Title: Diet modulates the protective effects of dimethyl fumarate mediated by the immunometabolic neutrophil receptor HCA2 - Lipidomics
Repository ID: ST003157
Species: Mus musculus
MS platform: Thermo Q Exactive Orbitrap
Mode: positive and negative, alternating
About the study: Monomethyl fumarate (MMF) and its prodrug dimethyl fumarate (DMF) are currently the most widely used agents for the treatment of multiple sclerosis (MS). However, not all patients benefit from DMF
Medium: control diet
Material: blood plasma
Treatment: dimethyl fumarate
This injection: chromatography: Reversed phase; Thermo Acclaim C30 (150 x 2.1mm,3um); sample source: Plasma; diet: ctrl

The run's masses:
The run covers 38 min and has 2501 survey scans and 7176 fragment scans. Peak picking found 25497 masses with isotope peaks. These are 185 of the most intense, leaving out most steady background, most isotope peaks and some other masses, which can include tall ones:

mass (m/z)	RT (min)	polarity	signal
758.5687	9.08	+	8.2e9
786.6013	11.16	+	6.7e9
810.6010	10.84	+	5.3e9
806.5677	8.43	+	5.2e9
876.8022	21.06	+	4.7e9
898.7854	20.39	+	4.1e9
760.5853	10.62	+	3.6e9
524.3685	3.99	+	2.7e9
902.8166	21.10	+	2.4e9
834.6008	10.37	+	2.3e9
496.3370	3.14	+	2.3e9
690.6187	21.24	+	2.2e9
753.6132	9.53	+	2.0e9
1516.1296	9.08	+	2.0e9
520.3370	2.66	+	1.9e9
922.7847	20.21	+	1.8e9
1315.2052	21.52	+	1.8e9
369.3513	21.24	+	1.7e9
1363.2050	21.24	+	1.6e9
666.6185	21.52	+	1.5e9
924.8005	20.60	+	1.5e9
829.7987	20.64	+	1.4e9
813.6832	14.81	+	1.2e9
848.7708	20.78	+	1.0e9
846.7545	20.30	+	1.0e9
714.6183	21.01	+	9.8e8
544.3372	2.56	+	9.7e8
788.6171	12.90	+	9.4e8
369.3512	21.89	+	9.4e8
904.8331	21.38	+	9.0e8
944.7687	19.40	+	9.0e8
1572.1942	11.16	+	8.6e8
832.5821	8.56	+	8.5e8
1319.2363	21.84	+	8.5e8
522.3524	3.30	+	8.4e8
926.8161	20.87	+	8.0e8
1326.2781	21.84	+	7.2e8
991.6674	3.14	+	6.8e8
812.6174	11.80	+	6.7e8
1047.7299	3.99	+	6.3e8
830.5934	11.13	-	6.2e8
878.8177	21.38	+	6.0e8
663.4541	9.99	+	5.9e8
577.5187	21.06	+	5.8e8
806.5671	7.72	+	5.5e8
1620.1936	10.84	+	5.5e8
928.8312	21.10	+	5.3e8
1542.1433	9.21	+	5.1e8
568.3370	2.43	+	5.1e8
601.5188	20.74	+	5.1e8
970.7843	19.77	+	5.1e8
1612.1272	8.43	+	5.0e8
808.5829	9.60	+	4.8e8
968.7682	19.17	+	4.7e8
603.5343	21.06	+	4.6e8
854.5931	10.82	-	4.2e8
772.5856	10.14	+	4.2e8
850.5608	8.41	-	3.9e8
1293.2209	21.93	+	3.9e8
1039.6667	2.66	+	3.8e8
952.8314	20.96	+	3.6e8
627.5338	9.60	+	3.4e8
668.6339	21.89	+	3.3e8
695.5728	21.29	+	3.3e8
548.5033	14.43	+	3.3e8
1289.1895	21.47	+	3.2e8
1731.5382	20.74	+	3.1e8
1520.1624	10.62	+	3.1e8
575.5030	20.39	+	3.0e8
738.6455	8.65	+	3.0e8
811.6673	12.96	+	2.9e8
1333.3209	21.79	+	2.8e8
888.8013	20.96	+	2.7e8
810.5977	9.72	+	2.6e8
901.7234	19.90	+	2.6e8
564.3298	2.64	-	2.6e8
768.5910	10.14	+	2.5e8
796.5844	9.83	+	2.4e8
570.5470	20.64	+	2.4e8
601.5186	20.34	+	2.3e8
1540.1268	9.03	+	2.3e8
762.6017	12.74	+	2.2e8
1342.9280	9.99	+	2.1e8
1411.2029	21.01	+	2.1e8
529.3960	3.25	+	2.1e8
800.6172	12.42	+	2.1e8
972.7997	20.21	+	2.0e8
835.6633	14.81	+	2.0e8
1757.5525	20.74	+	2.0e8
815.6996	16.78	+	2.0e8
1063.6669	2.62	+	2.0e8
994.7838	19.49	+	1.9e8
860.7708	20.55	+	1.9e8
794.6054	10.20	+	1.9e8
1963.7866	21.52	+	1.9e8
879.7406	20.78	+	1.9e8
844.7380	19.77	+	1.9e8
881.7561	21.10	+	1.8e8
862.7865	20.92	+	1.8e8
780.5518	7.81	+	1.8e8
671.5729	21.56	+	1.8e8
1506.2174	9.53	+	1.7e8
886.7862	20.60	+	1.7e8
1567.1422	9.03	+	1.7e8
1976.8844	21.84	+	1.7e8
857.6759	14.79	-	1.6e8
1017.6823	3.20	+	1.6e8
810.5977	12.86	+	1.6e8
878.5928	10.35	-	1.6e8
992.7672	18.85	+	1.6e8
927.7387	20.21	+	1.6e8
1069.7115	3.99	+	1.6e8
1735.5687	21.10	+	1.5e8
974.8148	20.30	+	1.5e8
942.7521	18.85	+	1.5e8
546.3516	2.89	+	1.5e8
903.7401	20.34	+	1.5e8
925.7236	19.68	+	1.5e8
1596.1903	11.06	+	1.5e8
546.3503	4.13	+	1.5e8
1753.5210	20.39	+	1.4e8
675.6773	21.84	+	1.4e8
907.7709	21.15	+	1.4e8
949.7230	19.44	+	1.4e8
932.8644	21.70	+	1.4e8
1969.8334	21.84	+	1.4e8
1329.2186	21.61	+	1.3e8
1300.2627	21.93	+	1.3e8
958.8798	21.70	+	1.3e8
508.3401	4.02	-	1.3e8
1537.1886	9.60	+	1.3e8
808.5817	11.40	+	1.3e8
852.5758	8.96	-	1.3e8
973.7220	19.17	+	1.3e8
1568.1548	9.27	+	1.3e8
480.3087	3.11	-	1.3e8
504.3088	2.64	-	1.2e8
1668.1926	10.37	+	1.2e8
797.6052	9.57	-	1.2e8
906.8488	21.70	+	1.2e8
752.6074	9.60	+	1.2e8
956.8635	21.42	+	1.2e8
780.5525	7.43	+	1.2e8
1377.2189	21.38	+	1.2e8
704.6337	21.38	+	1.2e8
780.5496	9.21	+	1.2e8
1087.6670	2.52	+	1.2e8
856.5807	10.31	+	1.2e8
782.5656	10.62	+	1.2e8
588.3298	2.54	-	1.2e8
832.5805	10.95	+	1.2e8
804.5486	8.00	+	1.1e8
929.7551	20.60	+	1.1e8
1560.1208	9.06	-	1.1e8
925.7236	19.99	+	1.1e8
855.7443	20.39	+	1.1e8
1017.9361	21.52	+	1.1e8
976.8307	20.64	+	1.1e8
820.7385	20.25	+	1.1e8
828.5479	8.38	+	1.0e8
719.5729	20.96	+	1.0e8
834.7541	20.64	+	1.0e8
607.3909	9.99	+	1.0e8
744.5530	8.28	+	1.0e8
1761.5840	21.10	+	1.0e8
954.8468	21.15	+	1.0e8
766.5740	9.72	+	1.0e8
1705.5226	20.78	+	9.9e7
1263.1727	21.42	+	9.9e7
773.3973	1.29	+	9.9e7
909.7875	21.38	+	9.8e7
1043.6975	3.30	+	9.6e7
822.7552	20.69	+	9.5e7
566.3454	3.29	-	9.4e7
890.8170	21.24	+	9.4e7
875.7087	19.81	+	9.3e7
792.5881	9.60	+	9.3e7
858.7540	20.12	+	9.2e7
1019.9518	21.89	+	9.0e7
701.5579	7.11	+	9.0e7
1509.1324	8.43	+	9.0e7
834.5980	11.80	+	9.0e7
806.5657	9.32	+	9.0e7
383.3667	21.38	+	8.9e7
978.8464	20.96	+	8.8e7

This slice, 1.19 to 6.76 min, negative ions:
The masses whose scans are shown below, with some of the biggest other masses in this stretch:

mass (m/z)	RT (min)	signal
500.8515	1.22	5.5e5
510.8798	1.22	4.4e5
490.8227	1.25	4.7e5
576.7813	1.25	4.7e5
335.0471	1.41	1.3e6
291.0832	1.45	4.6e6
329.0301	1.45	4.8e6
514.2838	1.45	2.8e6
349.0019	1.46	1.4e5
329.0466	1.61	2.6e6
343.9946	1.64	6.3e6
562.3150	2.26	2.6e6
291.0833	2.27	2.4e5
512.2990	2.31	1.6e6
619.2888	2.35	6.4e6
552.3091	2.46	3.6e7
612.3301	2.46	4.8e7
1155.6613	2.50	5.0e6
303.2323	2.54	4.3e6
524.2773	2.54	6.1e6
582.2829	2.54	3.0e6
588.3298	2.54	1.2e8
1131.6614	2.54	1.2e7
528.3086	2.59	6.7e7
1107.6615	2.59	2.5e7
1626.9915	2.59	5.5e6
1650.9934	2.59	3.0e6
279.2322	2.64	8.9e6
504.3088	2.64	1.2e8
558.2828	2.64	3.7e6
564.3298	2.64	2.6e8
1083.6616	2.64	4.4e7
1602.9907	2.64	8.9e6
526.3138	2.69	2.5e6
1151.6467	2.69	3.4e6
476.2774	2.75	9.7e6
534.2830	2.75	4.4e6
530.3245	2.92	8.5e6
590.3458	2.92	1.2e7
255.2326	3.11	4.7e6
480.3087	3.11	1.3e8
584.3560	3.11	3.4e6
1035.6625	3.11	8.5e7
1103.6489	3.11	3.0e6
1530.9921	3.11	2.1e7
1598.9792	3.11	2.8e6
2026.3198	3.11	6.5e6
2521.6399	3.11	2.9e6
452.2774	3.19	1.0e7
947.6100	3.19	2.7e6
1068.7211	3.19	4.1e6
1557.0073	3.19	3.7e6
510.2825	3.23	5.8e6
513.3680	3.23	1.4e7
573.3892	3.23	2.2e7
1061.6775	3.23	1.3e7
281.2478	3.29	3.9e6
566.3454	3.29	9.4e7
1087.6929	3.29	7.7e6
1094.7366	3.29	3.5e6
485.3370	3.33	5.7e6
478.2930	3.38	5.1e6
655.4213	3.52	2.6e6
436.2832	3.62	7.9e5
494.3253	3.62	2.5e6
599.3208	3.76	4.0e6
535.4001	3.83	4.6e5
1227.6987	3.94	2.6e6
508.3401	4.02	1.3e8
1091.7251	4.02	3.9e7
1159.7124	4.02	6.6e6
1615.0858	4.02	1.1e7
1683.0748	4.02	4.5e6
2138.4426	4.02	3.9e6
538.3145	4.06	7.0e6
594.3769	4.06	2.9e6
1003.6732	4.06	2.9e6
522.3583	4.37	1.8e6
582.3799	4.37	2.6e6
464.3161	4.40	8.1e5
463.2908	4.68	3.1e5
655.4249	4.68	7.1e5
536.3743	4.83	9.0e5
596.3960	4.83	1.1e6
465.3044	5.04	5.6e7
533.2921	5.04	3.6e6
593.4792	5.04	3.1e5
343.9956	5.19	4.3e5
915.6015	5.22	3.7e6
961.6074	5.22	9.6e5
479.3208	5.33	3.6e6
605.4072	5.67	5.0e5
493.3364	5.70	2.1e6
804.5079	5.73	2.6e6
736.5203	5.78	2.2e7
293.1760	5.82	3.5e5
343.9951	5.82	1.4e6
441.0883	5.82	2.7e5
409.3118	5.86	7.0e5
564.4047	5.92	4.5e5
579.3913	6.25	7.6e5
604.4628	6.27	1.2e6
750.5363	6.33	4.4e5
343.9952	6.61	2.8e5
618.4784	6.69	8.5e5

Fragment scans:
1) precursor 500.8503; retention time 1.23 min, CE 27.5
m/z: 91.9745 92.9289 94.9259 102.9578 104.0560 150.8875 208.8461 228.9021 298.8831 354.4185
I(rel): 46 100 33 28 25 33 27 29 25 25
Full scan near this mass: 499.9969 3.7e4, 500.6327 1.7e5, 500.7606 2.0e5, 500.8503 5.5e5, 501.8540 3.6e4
Reads as inorganic or metal-containing ion. Confidence 0.65.

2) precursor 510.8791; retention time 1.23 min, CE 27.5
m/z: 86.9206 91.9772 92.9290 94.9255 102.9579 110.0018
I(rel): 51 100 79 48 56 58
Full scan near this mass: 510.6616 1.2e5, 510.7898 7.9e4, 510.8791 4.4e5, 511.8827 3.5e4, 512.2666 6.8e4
Reads as inorganic or metal-containing ion. Confidence 0.65.

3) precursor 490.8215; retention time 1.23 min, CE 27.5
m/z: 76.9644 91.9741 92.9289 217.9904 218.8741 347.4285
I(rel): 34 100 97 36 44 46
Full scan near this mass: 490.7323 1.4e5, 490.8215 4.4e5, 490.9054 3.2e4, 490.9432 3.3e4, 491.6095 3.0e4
Reads as inorganic or metal-containing ion. Confidence 0.80.

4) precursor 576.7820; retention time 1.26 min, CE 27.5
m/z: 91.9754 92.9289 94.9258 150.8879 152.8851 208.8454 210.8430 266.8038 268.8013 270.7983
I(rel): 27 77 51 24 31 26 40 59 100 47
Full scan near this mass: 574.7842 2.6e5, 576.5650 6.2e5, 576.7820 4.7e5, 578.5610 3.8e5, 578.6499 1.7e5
Reads as inorganic or metal-containing ion. Confidence 0.80. The spectrum may be mixed.

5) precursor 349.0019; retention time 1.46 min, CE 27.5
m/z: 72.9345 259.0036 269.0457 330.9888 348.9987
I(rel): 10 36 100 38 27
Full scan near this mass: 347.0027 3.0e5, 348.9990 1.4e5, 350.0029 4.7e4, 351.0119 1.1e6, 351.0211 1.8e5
Tentative composition C15H9O8S-. Confidence 0.59.
Fragment ions:
- 269.0457 C15H9O5- (SO3 lost)

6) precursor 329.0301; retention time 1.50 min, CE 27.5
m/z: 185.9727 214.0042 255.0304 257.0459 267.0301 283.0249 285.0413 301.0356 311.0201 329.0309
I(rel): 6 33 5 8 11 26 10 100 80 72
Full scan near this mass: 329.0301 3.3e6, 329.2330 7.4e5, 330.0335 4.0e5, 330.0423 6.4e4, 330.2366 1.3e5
The ion is C16H9O8-. A better scan would help confirm this. Confidence 0.93.
Fragment ions:
- 257.0459 C14H9O5- (C2O3 lost)
- 285.0413 C15H9O6- (CO2 lost)
- 301.0356 C15H9O7- (CO lost)
- 329.0309 C16H9O8- precursor

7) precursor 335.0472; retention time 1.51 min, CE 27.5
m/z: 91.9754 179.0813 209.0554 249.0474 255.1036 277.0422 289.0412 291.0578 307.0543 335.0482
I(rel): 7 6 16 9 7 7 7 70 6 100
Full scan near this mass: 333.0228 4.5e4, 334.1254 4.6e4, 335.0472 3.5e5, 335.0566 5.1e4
Mass differences fit CO2 to 291.0578, C3H2O3 to 249.0474. Candidate ion formulas, none certain: C9H11N4O10-, score 0.22. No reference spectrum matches.

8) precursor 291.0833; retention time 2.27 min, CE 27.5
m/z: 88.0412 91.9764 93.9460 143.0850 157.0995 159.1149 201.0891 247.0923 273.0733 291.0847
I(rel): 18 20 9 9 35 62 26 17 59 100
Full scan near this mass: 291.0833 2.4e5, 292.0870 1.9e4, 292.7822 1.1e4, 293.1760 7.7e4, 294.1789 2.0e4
Tentative: EDTA (C10H16N2O8, [M-H]-), O=C(O)CN(CCN(CC(=O)O)CC(=O)O)CC(=O)O, or a close isomer. Class: Carboxylic acids and derivatives.
Fragment ions:
- 88.0412 C3H6NO2-
- 157.0995 C7H13N2O2- (C3H2O6 lost)
- 159.1149 C7H15N2O2- (C3O6 lost)
- 201.0891 C8H13N2O4- (C2H2O4 lost)
- 247.0923 C9H15N2O6- (CO2 lost)
- 273.0733 C10H13N2O7- (H2O lost)
- 291.0847 C10H15N2O8- precursor

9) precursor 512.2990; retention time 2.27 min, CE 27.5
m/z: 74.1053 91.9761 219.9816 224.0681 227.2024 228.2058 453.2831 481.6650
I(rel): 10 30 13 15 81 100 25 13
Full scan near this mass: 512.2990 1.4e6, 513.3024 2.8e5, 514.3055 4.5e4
The ion is C23H47NO9P-.

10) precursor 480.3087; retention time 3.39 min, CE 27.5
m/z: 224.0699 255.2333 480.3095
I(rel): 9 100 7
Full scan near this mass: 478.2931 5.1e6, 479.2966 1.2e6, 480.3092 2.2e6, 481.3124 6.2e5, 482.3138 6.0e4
The ion is C23H47NO7P-. Confidence 1.00. Class: Glycerophospholipids.
Fragment ions:
- 224.0699 C7H15NO5P-
- 255.2333 C16H31O2-
- 480.3095 C23H47NO7P- precursor

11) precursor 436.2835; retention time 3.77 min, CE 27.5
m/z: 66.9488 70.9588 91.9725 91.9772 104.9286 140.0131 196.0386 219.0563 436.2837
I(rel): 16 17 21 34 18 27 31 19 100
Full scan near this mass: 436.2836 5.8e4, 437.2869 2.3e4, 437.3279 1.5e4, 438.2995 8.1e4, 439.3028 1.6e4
The ion is C21H43NO6P-. A better scan would help confirm this.

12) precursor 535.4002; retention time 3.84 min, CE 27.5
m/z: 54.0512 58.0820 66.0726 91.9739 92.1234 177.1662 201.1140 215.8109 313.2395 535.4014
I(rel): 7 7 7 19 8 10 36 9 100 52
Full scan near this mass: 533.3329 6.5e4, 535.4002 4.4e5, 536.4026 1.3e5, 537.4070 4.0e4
Candidate ion formulas, none certain: C32H55O6-, score 0.67. The first would be C32H56O6 as [M-H]-. Assuming C32H55O6-: assigned product ions: 313.2395 C18H33O4-, 201.1140 C10H17O4-, 177.1662 C13H21-. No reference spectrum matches.

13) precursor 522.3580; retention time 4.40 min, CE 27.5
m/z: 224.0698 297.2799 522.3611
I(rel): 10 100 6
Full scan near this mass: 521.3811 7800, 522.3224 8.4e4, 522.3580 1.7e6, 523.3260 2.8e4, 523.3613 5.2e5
Ion C26H53NO7P-, likely [M-H]- of C26H54NO7P; structure open. Confidence 0.99. Class: Glycerophospholipids.
Fragment ions:
- 224.0698 C7H15NO5P-
- 297.2799 C19H37O2-
- 522.3611 C26H53NO7P- precursor

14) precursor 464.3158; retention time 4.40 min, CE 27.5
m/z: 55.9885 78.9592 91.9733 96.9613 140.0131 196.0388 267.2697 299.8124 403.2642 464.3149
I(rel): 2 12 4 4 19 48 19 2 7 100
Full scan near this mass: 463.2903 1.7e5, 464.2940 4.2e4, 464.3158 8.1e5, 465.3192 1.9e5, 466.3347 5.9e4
The ion is C23H47NO6P-. Confidence 1.00. Class: Glycerophospholipids.
Fragment ions:
- 78.9592 O3P-
- 140.0131 C2H7NO4P-
- 196.0388 C5H11NO5P-
- 267.2697 C18H35O- (C5H12NO5P lost)
- 403.2642 C21H40O5P- (C2H7NO lost)
- 464.3149 C23H47NO6P- precursor

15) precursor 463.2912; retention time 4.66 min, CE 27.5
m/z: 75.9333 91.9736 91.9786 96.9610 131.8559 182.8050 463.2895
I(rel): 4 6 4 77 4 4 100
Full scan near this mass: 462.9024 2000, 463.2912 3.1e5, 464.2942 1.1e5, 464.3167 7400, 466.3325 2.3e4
Candidate ion formulas, none certain: C27H43O4S-, score 0.09. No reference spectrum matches.

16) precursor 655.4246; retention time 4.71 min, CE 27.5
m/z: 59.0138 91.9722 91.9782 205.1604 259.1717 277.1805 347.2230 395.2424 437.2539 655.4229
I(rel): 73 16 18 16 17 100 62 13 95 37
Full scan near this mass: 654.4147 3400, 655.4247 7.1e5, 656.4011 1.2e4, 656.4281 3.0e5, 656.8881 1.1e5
Tentatively CC(C)(C)c1cc(CCC(=O)OCC(CO)(CO)COC(=O)CCc2cc(C(C)(C)C)c(O)c(C(C)(C)C)c2)cc(C(C)(C)C)c1O or a related isomer (C39H60O8, [M-H]-). Confidence 0.53. Class: Benzene and substituted derivatives.
Chance of each structure for C39H60O8 [M-H]-:
- CC(C)(C)c1cc(CCC(=O)OCC(CO)(CO)COC(=O)CCc2cc(C(C)(C)C)c(O)c(C(C)(C)C)c2)cc(C(C)(C)C)c1O: 0.42
- something else: 0.58
Fragment ions:
- 59.0138 C2H3O2-
- 205.1604 C14H21O-
- 259.1717 C17H23O2-
- 277.1805 C17H25O3-
- 347.2230 C21H31O4-
- 395.2424 C22H35O6-
- 437.2539 C24H37O7-
- 655.4229 C39H59O8- precursor

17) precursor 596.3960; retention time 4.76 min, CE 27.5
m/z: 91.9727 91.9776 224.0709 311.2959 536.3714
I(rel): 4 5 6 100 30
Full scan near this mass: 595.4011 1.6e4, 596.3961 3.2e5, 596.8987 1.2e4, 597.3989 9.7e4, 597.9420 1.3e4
Fragments are those of a lysophosphatidylcholine. Mass fits LPC 20:0, C28H58NO7P, as [M+HCOO]-. The spectrum gives chain length, not branching or attachment site.
Fragment ions:
- 311.2959 C20H39O2-
- 536.3714 C27H55NO7P- (C2H4O2 lost)

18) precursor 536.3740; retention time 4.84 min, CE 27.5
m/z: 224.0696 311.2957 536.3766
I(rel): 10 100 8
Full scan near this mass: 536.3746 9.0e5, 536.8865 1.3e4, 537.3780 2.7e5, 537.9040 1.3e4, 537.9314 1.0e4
Ion C27H55NO7P-, likely [M-H]- of C27H56NO7P; structure open. Confidence 0.97. Class: Glycerophospholipids.
Chance of each structure:
- CCCCCCCCCCCCCCCCCCCC(=O)OCC(O)COP(=O)(O)OCCN(C)C as [M-H]-: 0.48
- CCCCCCCCCCCCCCCCCCOC(=O)CC(O)COP(=O)(O)OCC[N+](C)(C)C as [M-H]-: 0.04
- something else: 0.48
Fragment ions:
- 224.0696 C7H15NO5P-
- 311.2957 C20H39O2-
- 536.3766 C27H55NO7P- precursor

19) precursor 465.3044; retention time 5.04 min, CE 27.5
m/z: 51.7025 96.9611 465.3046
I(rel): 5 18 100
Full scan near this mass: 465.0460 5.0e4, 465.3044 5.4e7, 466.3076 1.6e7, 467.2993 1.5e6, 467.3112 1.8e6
[M-H]- of C27H46O4S; probably cholesterol sulfate, CC(C)CCCC(C)C1CCC2C3CC=C4CC(OS(=O)(=O)O)CCC4(C)C3CCC12C or a near isomer. Confidence 0.73. Class: Steroids and steroid derivatives. A better scan would help confirm this.
Chance of each structure for C27H46O4S [M-H]-:
- cholesterol sulfate, CC(C)CCCC(C)C1CCC2C3CC=C4CC(OS(=O)(=O)O)CCC4(C)C3CCC12C: 0.37
- CC(CCC(C)(C)C)C1CCC2C3CC=C4CC(OS(=O)(=O)O)CCC4(C)C3CCC12C: 0.05
- something else: 0.58
Fragment ions:
- 96.9611 HO4S-
- 465.3046 C27H45O4S- precursor

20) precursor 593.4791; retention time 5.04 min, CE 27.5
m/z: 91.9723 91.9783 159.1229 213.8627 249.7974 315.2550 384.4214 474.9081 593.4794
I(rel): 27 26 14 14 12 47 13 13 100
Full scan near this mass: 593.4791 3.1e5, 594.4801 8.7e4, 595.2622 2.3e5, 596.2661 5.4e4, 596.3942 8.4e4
Tentative composition C36H65O6-. A better scan would help confirm this.

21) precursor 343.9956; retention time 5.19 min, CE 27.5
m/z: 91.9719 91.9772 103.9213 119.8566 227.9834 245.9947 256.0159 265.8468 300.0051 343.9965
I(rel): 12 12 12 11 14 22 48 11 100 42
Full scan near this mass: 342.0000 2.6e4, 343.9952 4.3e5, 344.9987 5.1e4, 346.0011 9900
Mass differences fit CO2 to 300.0051. Candidate ion formulas, none certain: C7H11N3O9PS-, score 0.12. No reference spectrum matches.

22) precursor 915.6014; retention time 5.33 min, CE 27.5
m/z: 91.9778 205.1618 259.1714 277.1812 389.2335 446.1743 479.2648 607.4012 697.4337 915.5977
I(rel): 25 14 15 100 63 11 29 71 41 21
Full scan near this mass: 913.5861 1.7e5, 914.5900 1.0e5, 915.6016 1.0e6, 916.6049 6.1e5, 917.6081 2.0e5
Tentatively CC(C)(C)c1cc(CCC(=O)OCC(CO)(COC(=O)CCc2cc(C(C)(C)C)c(O)c(C(C)(C)C)c2)COC(=O)CCc2cc(C(C)(C)C)c(O)c(C(C)(C)C)c2)cc(C(C)(C)C)c1O or a related isomer (C56H84O10, [M-H]-). Confidence 0.52. Class: Benzene and substituted derivatives.
Chance of each structure for C56H84O10 [M-H]-:
- CC(C)(C)c1cc(CCC(=O)OCC(CO)(COC(=O)CCc2cc(C(C)(C)C)c(O)c(C(C)(C)C)c2)COC(=O)CCc2cc(C(C)(C)C)c(O)c(C(C)(C)C)c2)cc(C(C)(C)C)c1O: 0.42
- something else: 0.58
Fragment ions:
- 205.1618 C14H21O-
- 259.1714 C17H23O2-
- 277.1812 C17H25O3-
- 389.2335 C23H33O5-
- 479.2648 C26H39O8-
- 607.4012 C38H55O6-
- 697.4337 C41H61O9-
- 915.5977 C56H83O10- precursor

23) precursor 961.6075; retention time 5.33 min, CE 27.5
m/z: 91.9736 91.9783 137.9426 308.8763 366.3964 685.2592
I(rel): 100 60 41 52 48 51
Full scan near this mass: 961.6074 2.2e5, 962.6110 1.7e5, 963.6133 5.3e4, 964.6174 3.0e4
Appears at about the same time as scan 22, and together they fit one molecule, C56H84O10, as [M-H]- there and [M+HCOO]- here. That would make the ion C57H85O12-.

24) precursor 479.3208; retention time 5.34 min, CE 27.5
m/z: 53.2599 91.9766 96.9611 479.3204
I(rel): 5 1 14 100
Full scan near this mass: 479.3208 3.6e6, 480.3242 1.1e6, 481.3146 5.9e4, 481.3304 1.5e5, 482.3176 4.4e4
Tentatively CC(C)C(C)CCC(C)C1CCC2C3CC=C4CC(OS(=O)(=O)O)CCC4(C)C3CCC12C or a related isomer (C28H48O4S, [M-H]-). Confidence 0.51. Class: Steroids and steroid derivatives.
Chance of each structure for C28H48O4S [M-H]-:
- CC(C)C(C)CCC(C)C1CCC2C3CC=C4CC(OS(=O)(=O)O)CCC4(C)C3CCC12C: 0.14
- something else: 0.86
Fragment ions:
- 96.9611 HO4S-
- 479.3204 C28H47O4S- precursor

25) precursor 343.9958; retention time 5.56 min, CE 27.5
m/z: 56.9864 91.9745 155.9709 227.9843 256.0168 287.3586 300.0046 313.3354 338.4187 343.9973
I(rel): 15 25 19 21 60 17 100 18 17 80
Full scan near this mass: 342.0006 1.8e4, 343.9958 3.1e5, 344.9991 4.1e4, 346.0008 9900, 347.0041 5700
Candidate ion formulas, none certain: C7H11N3O9PS-, score 0.18. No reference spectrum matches.

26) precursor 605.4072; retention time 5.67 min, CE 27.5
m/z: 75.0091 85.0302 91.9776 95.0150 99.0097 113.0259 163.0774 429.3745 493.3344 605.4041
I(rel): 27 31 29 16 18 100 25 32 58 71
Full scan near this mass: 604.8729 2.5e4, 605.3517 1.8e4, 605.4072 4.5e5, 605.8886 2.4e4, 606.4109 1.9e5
Ion C35H57O8-, likely [M-H]- of C35H58O8; structure open. Confidence 0.85.
Chance of each structure for C35H58O8 [M-H]-:
- Cc1c(C)c2c(c(C)c1OC1OC(C(=O)O)C(O)C(O)C1O)CCC(C)(CCCC(C)CCCC(C)CCCC(C)C)O2 (in silico): 0.17
- something else: 0.83
Fragment ions:
- 75.0091 C2H3O3-
- 85.0302 C4H5O2-
- 95.0150 C5H3O2-
- 99.0097 C4H3O3-
- 113.0259 C5H5O3-
- 163.0774 C10H11O2-
- 429.3745 C29H49O2- (C6H8O6 lost)
- 493.3344 C32H45O4-
- 605.4041 C35H57O8- precursor

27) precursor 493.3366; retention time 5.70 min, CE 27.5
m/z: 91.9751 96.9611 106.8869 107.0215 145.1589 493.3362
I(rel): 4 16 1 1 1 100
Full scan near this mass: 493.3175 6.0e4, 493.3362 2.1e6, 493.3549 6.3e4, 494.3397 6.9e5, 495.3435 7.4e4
[M-H]- of C29H50O4S; probably beta-Sitosteryl sulfate, CCC(CCC(C)C1CCC2C3CC=C4CC(OS(=O)(=O)O)CCC4(C)C3CCC12C)C(C)C or a near isomer. Confidence 0.81. Class: Steroids and steroid derivatives.
Chance of each structure for C29H50O4S [M-H]-:
- beta-Sitosteryl sulfate, CCC(CCC(C)C1CCC2C3CC=C4CC(OS(=O)(=O)O)CCC4(C)C3CCC12C)C(C)C: 0.37
- CCC(CCC(C)C1CCC2C3=CCC4CC(OS(=O)(=O)O)CCC4(C)C3CCC21C)C(C)C: 0.12
- CC(C)CCCC(C)C1CCC2(C)C3CC=C4CC(OS(=O)(=O)O)CCC4(C)C3(C)CCC12C: 0.08
- CCC(CCC(C)C1CCC2C3C=CC4CC(OS(=O)(=O)O)CCC4(C)C3CCC12C)C(C)C: 0.05
- something else: 0.38
Fragment ions:
- 96.9611 HO4S-
- 493.3362 C29H49O4S- precursor

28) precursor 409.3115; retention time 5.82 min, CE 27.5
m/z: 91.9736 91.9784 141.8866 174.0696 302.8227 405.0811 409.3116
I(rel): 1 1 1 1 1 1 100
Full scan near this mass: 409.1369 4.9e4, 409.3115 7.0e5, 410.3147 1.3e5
Tentative composition C28H41O2-. Possibly formed in the source.

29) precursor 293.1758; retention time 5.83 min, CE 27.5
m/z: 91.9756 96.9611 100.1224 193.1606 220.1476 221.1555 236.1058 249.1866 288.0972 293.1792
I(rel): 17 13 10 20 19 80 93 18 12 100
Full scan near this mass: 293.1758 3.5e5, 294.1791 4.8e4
[M-H]- of C17H26O4; probably CC(C)(C)C1=CC(O)(CCC(=O)O)C=C(C(C)(C)C)C1=O or a near isomer. Confidence 0.79. Class: Prenol lipids.
Chance of each structure for C17H26O4 [M-H]-:
- CC(C)(C)C1=CC(O)(CCC(=O)O)C=C(C(C)(C)C)C1=O: 0.43
- something else: 0.57
Fragment ions:
- 193.1606 C13H21O- (C4H4O3 lost)
- 221.1555 C14H21O2- (C3H4O2 lost)
- 249.1866 C16H25O2- (CO2 lost)
- 293.1792 C17H25O4- precursor

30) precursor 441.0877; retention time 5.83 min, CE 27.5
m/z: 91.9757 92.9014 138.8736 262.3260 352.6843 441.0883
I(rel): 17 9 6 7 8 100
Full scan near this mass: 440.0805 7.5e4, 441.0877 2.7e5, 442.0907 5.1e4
Reads as inorganic or metal-containing ion. Confidence 0.65.

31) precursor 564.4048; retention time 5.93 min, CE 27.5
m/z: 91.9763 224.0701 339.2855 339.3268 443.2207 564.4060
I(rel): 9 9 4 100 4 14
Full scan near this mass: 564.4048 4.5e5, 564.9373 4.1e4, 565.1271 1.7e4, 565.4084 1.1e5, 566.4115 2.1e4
Candidate ion formulas, none certain: C29H59NO7P-, score 0.64. Assuming C29H59NO7P-: fragment formulas: 339.3268 C22H43O2-, 224.0701 C7H15NO5P-. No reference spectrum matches.

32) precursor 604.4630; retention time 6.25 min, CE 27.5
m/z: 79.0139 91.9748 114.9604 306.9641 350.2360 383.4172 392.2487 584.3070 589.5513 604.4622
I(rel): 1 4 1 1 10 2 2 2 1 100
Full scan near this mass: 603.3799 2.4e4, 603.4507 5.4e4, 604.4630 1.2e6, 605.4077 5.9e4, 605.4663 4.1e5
Candidate ion formulas, none certain: C36H62NO6-, score 0.09. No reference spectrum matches.

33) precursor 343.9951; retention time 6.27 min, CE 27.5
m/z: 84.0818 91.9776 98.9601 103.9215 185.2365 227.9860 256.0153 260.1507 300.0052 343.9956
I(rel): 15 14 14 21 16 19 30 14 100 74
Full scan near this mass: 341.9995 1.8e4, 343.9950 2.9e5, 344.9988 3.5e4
Mass differences fit CO2 to 300.0052. Fragments with one fitting formula: 84.0818 C5H10N-. No formula scored well. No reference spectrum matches.

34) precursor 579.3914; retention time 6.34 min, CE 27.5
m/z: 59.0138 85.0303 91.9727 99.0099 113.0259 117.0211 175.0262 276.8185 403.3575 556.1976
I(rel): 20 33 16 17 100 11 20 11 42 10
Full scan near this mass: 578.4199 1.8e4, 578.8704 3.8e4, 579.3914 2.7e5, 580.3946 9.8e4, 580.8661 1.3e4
Ion C33H55O8-, likely [M-H]- of C33H56O8; structure open. Confidence 0.89.
Chance of each structure for C33H56O8 [M-H]-:
- CCCCCCCCCCCCCCCCCCCCCc1cc(O)cc(OC2OC(C(=O)O)C(O)C(O)C2O)c1 (in silico): 0.19
- something else: 0.81
Fragment ions:
- 59.0138 C2H3O2-
- 85.0303 C4H5O2-
- 99.0099 C4H3O3-
- 113.0259 C5H5O3-
- 175.0262 C6H7O6-
- 403.3575 C27H47O2- (C6H8O6 lost)

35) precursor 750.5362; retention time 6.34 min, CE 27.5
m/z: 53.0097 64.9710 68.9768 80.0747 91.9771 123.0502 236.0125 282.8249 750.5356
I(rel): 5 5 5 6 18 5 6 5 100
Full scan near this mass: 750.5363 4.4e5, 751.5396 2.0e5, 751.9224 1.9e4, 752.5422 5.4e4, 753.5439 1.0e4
Tentative composition C39H76NO12-. Another ion of the same compound would help confirm this.

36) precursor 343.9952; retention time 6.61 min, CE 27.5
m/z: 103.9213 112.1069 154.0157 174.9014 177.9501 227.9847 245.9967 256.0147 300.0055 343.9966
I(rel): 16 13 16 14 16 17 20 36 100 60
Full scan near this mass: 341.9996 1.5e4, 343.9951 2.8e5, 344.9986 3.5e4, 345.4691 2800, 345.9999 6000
Mass differences fit CO2 to 300.0055. Fragments with one fitting formula: 154.0157 C6H4NO4-. Candidate ion formulas, none certain: C7H11N3O9PS-, score 0.11. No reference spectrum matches.

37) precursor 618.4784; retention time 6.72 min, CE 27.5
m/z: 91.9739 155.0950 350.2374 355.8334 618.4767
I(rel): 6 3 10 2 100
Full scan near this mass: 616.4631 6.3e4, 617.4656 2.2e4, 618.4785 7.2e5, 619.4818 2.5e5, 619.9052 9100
Ion C34H68NO6S-, likely [M-H]- of C34H69NO6S; structure open. A better scan would help confirm this. Confidence 0.74.
Chance of each structure for C34H69NO6S [M-H]-:
- Sulfobacin A, CC(C)CCCCCCCCCCCC(O)CC(=O)NC(CS(=O)(=O)O)C(O)CCCCCCCCCCCC(C)C: 0.35
- something else: 0.65
Fragment ions:
- 350.2374 C17H36NO4S-
- 618.4767 C34H68NO6S- precursor

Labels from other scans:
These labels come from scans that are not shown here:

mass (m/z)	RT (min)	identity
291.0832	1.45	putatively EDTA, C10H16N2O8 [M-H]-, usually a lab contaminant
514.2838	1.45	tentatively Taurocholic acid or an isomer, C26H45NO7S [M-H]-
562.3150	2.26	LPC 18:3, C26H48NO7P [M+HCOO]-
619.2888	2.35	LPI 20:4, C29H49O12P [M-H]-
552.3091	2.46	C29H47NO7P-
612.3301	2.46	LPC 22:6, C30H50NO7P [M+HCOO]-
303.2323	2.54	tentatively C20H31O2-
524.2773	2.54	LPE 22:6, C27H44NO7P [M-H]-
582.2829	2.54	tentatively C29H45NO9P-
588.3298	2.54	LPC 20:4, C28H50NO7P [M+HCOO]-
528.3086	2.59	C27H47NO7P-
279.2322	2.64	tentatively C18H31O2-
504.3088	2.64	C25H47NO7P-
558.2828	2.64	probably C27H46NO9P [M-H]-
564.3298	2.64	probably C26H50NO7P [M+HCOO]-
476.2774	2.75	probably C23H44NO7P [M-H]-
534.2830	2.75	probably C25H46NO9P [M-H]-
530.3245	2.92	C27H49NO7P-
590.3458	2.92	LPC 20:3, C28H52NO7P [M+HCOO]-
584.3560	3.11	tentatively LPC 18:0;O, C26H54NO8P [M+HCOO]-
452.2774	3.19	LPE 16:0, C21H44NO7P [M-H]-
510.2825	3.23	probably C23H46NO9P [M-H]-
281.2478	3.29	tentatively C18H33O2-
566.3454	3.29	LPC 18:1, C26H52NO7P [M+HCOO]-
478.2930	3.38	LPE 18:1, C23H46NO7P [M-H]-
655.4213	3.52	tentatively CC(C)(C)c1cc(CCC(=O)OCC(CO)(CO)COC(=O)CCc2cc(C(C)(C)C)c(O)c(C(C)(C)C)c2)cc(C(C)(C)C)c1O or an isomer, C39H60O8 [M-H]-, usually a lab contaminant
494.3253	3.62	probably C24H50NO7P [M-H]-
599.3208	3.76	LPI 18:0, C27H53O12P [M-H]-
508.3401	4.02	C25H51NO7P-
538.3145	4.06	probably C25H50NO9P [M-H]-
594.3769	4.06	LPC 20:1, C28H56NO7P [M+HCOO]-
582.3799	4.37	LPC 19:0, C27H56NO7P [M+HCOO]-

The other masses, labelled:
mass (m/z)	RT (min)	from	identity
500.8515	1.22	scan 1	probably an inorganic or metal-containing ion
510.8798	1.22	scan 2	probably an inorganic or metal-containing ion
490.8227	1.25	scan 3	probably an inorganic or metal-containing ion
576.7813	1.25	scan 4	probably an inorganic or metal-containing ion
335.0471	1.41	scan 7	unknown
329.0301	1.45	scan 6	probably C16H9O8-
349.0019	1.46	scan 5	tentatively C15H9O8S-
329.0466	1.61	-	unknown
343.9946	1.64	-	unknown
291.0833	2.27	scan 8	tentatively EDTA or an isomer, C10H16N2O8 [M-H]-, usually a lab contaminant
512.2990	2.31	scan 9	probably C23H47NO9P-
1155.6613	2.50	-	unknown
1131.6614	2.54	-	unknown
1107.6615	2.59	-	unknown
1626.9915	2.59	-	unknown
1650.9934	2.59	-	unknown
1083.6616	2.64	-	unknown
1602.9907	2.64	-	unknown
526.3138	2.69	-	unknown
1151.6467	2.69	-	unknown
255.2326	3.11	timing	probably an in-source fragment of the molecule that gives 480.3087 (C23H47NO7P-)
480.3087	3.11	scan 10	C23H47NO7P-
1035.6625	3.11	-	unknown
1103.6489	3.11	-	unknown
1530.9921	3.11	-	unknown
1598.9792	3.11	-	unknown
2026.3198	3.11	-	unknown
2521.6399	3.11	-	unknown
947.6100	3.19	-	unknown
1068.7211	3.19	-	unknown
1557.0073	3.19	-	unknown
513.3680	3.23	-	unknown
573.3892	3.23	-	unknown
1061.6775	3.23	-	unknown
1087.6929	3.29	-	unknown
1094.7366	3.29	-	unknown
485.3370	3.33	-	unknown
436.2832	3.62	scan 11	probably C21H43NO6P-
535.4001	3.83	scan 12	unknown
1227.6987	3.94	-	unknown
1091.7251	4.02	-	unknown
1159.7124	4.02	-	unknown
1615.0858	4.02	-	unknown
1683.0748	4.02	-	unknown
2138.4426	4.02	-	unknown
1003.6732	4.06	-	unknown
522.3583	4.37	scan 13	probably C26H54NO7P [M-H]-
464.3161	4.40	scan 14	C23H47NO6P-
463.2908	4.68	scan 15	unknown
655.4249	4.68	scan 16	tentatively CC(C)(C)c1cc(CCC(=O)OCC(CO)(CO)COC(=O)CCc2cc(C(C)(C)C)c(O)c(C(C)(C)C)c2)cc(C(C)(C)C)c1O or an isomer, C39H60O8 [M-H]-, usually a lab contaminant
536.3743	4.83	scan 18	probably C27H56NO7P [M-H]-
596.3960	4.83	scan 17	LPC 20:0, C28H58NO7P [M+HCOO]-
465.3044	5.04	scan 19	likely cholesterol sulfate or an isomer, C27H46O4S [M-H]-
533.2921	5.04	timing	probably [M-H+HCOONa]- of the molecule that gives 465.3044 (likely cholesterol sulfate or an isomer)
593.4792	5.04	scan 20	tentatively C36H65O6-
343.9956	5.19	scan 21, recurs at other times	unknown (perhaps background, or a peak's tail)
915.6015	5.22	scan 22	tentatively CC(C)(C)c1cc(CCC(=O)OCC(CO)(COC(=O)CCc2cc(C(C)(C)C)c(O)c(C(C)(C)C)c2)COC(=O)CCc2cc(C(C)(C)C)c(O)c(C(C)(C)C)c2)cc(C(C)(C)C)c1O or an isomer, C56H84O10 [M-H]-, usually a lab contaminant
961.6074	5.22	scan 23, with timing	probably [M+HCOO]- of the molecule that gives 915.6015 (C56H84O10), usually a lab contaminant
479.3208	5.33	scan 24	tentatively CC(C)C(C)CCC(C)C1CCC2C3CC=C4CC(OS(=O)(=O)O)CCC4(C)C3CCC12C or an isomer, C28H48O4S [M-H]-
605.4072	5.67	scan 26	probably C35H58O8 [M-H]-
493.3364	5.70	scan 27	likely beta-Sitosteryl sulfate or an isomer, C29H50O4S [M-H]-
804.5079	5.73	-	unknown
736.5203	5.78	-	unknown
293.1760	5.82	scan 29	likely CC(C)(C)C1=CC(O)(CCC(=O)O)C=C(C(C)(C)C)C1=O or an isomer, C17H26O4 [M-H]-, usually a lab contaminant
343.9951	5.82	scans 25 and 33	unknown
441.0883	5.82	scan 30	probably an inorganic or metal-containing ion
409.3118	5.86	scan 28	tentatively C28H41O2-
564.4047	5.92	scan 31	unknown
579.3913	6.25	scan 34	probably C33H56O8 [M-H]-
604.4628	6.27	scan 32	unknown
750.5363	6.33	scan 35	tentatively C39H76NO12-
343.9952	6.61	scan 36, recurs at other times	unknown (perhaps background, or a peak's tail)
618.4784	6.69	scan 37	probably C34H69NO6S [M-H]-

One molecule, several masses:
- At 5.04 min, 2 masses probably come from one molecule, likely cholesterol sulfate or an isomer (C27H46O4S): 465.3044 [M-H]- and 533.2921 [M-H+HCOONa]-.
- At 5.22 min, 2 masses probably come from one molecule, tentatively CC(C)(C)c1cc(CCC(=O)OCC(CO)(COC(=O)CCc2cc(C(C)(C)C)c(O)c(C(C)(C)C)c2)COC(=O)CCc2cc(C(C)(C)C)c(O)c(C(C)(C)C)c2)cc(C(C)(C)C)c1O or an isomer (C56H84O10), usually a lab contaminant: 915.6015 [M-H]- and 961.6074 [M+HCOO]-.